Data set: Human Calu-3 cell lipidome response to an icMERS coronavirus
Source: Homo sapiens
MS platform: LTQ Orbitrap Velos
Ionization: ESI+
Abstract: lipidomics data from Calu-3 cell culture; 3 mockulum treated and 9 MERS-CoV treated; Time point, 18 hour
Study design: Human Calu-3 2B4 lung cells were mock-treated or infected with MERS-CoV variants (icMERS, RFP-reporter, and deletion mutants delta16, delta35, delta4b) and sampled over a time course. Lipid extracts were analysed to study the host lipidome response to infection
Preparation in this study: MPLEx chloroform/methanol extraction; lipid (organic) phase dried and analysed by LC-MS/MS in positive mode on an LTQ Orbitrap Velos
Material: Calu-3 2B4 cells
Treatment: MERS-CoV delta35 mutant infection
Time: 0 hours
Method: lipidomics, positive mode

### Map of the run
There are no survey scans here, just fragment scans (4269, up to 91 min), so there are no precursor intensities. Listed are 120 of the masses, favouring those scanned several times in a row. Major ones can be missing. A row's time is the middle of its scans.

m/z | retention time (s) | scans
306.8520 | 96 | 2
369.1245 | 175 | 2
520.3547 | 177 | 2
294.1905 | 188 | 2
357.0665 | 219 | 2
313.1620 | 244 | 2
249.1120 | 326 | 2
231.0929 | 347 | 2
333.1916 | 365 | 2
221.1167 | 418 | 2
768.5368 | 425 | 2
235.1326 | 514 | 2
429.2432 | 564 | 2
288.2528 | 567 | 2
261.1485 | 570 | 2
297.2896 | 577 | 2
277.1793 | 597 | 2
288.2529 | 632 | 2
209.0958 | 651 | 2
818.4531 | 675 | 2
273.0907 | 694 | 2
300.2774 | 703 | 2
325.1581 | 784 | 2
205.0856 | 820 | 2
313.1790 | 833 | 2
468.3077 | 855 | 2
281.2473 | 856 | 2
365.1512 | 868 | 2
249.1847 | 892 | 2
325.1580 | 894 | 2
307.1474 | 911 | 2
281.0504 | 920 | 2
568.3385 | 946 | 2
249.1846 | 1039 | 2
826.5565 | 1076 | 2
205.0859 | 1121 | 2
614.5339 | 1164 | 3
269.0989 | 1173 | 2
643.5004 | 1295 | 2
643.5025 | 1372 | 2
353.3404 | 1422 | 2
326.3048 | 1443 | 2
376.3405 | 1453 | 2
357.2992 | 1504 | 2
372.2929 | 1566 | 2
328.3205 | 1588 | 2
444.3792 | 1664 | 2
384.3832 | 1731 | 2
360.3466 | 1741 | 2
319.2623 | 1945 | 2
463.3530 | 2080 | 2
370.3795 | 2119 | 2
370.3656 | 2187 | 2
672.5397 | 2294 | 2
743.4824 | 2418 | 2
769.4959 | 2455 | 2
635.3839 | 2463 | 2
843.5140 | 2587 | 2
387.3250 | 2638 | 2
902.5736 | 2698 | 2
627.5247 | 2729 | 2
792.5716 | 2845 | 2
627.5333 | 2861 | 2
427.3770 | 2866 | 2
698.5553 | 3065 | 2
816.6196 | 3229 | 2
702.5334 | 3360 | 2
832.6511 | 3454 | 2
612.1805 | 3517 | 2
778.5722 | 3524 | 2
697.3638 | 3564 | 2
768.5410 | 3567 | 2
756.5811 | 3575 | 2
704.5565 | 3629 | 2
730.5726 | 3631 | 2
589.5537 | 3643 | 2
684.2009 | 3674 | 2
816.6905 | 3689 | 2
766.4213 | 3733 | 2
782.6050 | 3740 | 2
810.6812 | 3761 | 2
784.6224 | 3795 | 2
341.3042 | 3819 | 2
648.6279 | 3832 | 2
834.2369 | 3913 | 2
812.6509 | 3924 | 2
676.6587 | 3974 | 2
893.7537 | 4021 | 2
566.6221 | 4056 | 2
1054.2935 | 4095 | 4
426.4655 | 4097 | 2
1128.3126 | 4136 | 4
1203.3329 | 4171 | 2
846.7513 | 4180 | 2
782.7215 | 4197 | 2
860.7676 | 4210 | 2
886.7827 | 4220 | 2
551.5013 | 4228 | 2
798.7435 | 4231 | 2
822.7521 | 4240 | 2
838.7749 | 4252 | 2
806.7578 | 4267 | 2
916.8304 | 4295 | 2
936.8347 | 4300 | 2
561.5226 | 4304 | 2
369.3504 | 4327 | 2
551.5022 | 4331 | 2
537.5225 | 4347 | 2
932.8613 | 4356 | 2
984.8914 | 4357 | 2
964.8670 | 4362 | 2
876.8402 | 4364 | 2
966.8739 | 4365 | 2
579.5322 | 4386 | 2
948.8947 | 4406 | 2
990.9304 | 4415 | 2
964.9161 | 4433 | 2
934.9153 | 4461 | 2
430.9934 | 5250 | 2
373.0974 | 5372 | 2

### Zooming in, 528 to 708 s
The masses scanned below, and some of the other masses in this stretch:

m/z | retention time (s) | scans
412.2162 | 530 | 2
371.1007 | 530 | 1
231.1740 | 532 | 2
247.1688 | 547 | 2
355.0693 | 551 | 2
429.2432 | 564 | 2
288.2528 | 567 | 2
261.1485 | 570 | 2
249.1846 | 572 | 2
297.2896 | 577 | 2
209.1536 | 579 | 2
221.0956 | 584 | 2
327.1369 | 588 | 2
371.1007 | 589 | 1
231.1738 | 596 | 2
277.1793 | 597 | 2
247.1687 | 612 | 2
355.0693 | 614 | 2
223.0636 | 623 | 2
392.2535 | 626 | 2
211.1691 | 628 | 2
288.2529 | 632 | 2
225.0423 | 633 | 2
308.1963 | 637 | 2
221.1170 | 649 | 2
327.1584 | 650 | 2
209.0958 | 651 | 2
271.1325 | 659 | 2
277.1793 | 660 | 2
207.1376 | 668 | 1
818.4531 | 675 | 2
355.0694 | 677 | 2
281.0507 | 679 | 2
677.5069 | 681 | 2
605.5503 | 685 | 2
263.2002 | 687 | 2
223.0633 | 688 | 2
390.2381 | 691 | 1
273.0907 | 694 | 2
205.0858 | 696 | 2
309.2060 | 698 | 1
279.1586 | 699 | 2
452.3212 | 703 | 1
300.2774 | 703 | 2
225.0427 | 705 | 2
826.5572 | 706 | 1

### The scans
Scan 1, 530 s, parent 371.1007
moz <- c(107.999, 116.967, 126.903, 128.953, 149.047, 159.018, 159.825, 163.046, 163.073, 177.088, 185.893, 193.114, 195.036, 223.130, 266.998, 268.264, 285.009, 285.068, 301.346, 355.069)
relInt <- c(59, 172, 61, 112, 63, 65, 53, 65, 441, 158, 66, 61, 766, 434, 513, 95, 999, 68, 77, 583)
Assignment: Reads as siloxane background ion. (p = 0.95)

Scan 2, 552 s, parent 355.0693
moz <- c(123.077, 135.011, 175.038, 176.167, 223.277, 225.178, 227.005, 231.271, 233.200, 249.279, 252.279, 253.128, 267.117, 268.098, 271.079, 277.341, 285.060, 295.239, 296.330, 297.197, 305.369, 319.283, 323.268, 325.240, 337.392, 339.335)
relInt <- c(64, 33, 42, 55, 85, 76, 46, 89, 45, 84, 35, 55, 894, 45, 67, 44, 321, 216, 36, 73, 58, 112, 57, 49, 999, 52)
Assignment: Reads as siloxane background ion. This scan alone may not settle the call. (p = 0.93)

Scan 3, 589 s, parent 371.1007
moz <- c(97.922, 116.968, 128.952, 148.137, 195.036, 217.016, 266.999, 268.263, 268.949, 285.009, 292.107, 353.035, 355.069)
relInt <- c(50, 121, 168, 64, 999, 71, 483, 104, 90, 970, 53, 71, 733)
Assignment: Reads as siloxane background ion. (p = 0.95)

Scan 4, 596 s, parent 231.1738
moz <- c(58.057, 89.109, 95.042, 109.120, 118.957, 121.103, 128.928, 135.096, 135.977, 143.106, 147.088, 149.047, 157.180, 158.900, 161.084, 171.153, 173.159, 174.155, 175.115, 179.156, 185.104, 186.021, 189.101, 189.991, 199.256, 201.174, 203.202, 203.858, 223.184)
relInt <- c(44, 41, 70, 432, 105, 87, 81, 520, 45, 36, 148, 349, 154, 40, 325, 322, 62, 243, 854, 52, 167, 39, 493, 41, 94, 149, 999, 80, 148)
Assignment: The ion is C16H23O+. This scan alone may not settle the call. Much of the strong signal is not assigned to this ion.

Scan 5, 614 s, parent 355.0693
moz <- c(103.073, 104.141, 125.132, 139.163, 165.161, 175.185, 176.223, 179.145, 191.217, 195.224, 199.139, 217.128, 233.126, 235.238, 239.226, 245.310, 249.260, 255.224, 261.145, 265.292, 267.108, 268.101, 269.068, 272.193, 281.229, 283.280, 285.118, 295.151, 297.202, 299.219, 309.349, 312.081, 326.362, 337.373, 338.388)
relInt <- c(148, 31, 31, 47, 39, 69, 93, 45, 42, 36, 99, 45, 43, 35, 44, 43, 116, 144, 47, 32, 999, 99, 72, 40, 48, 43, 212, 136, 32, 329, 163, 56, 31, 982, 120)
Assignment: Reads as siloxane background ion. This scan alone may not settle the call. (p = 0.93)

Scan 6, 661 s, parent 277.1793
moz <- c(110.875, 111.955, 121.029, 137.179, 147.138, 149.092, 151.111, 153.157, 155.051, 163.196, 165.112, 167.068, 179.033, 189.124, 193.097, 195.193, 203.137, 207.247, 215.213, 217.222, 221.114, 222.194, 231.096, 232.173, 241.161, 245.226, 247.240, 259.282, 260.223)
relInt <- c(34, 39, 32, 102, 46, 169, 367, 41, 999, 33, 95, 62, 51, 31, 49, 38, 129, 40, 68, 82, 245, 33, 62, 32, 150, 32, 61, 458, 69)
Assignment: Ion formula probably C17H25O3+. Much of the strong signal is not assigned to this ion.

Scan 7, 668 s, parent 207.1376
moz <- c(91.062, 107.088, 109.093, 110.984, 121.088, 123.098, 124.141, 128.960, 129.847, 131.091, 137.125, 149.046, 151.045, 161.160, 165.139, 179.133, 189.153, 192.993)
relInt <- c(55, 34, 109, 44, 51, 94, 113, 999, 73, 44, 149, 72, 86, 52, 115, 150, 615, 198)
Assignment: The ion is C13H19O2+. This scan alone may not settle the call. Much of the strong signal is not assigned to this ion.

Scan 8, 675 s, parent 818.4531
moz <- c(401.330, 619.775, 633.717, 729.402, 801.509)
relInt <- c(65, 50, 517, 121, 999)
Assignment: Ion formula probably C40H68NO16+. This scan alone may not settle the call. Much of the strong signal is not assigned to this ion.

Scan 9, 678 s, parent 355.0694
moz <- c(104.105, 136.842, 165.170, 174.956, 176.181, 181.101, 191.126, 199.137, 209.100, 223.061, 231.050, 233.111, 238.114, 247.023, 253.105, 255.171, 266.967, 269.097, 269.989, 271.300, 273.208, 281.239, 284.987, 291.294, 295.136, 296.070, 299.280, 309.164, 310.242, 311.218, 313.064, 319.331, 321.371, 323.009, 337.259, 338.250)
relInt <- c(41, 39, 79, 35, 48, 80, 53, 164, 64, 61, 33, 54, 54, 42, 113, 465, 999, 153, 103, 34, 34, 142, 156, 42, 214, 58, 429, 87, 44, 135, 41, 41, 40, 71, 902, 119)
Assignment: Reads as siloxane background ion. This scan alone may not settle the call. (p = 0.93)

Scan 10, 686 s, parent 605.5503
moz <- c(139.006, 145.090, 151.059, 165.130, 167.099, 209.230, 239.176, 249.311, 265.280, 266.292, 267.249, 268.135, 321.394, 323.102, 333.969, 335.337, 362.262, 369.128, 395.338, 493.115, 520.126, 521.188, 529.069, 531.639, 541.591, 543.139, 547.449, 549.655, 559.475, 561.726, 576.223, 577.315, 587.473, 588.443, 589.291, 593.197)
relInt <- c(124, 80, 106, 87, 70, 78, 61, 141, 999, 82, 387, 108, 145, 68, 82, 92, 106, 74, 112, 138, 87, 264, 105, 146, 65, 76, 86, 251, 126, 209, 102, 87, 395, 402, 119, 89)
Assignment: The ion is C39H73O4+. This scan alone may not settle the call.

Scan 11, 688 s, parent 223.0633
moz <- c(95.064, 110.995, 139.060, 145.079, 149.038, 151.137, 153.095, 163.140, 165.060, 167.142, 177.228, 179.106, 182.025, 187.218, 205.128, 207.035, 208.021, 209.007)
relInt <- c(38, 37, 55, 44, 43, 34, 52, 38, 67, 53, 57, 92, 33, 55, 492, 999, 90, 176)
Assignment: Reads as siloxane background ion. This scan alone may not settle the call. (p = 0.93)

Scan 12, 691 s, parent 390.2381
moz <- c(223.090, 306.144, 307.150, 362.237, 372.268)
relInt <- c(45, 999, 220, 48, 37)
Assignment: Likely formula C21H31N3O4 ([M+H]+, ion C21H32N3O4+). This scan alone may not settle the call. (p = 0.71).
Fragment ions: 306.144 = C15H20N3O4+

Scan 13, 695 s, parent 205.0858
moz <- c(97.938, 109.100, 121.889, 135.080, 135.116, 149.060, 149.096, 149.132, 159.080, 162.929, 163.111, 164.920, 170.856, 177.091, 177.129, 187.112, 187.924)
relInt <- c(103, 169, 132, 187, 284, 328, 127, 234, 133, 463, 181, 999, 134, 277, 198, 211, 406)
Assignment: Ion formula probably C12H13O3+. This spectrum alone may not be enough to confirm it.

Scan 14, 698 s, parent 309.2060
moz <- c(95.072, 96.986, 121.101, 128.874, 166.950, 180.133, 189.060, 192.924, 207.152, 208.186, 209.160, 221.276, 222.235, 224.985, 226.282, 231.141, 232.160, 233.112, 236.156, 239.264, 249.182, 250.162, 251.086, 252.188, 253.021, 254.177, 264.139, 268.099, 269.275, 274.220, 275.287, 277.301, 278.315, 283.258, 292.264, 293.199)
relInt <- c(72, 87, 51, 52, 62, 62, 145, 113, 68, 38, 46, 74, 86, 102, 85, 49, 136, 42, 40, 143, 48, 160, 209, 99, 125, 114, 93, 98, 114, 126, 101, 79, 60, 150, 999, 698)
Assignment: Ion formula probably C18H29O4+. This scan alone may not settle the call. Much of the strong signal is not assigned to this ion.

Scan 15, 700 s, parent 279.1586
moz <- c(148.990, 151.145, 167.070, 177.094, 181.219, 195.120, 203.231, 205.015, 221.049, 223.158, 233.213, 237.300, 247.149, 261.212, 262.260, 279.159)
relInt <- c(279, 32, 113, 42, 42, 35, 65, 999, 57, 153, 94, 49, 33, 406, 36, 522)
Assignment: The ion is C16H23O4+. This scan alone may not settle the call. Much of the strong signal is not assigned to this ion.

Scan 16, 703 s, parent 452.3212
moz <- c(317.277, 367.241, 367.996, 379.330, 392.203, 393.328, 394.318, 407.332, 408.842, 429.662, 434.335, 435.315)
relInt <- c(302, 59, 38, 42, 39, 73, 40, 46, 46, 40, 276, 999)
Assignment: The ion is C22H46NO8+. This scan alone may not settle the call.

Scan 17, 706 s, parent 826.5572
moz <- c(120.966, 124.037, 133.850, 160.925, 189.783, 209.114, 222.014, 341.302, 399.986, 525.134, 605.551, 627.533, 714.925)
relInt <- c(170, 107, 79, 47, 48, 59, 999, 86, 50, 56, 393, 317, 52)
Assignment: Ion formula probably C43H82NNaO10P+. (p = 0.66).
Candidates for C43H82NO10P [M+Na]+, with the chance of each: CCCCCCCCC=CCCCCCCCC(=O)OC(COC(=O)CCCCCCCCCCCCCCCCC)COP(=O)(O)OCCNCC(=O)O (7%); PT(18:0/18:1(9Z)), CCCCCCCCC=CCCCCCCCC(=O)OC(COC(=O)CCCCCCCCCCCCCCCCC)COP(=O)(O)OC(C)C(N)C(=O)O (6%); none of these (87%)
Fragment ions: 124.037 = C4H7NNaO2+; 209.114 = C10H18NaO3+; 222.014 = C4H10NNaO6P+; 605.551 = C39H73O4+

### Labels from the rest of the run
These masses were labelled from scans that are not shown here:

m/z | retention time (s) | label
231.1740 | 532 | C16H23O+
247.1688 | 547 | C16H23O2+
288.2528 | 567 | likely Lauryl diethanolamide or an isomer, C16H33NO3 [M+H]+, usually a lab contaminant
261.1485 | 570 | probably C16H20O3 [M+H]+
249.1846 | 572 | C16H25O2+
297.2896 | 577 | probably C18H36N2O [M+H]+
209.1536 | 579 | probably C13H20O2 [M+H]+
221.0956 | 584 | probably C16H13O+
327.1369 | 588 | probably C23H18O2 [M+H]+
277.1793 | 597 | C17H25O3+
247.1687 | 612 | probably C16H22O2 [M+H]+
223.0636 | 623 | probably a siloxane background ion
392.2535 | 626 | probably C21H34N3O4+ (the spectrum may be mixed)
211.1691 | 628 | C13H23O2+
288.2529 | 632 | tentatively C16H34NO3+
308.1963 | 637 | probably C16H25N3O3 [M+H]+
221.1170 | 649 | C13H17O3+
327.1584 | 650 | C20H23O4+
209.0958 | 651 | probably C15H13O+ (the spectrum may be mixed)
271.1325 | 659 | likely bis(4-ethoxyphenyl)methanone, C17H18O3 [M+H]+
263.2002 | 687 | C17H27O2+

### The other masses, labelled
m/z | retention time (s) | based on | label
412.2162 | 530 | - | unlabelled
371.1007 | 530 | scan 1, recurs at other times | probably a siloxane background ion (perhaps background, or a peak's tail)
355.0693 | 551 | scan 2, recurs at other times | probably a siloxane background ion (perhaps background, or a peak's tail)
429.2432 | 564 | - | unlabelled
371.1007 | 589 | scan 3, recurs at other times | probably a siloxane background ion (perhaps background, or a peak's tail)
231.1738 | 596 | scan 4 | probably C16H23O+ (the spectrum may be mixed)
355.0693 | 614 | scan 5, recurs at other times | probably a siloxane background ion (perhaps background, or a peak's tail)
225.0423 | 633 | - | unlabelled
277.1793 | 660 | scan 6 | tentatively C17H25O3+ (the spectrum may be mixed)
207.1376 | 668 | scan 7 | probably C13H19O2+ (the spectrum may be mixed)
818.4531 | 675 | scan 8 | tentatively C40H68NO16+ (the spectrum may be mixed)
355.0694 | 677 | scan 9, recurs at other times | probably a siloxane background ion (perhaps background, or a peak's tail)
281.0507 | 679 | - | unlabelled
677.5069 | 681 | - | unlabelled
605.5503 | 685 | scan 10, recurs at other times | probably C39H73O4+ (perhaps background, or a peak's tail)
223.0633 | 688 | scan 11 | probably a siloxane background ion
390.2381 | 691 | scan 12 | probably C21H31N3O4 [M+H]+
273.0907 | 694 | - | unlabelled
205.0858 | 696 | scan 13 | tentatively C12H13O3+
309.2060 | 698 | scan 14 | tentatively C18H29O4+ (the spectrum may be mixed)
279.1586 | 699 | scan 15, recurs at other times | probably C16H23O4+ (the spectrum may be mixed) (perhaps background, or a peak's tail)
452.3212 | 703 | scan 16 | probably C22H46NO8+
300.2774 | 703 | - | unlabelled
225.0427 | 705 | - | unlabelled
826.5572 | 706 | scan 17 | tentatively C43H82NNaO10P+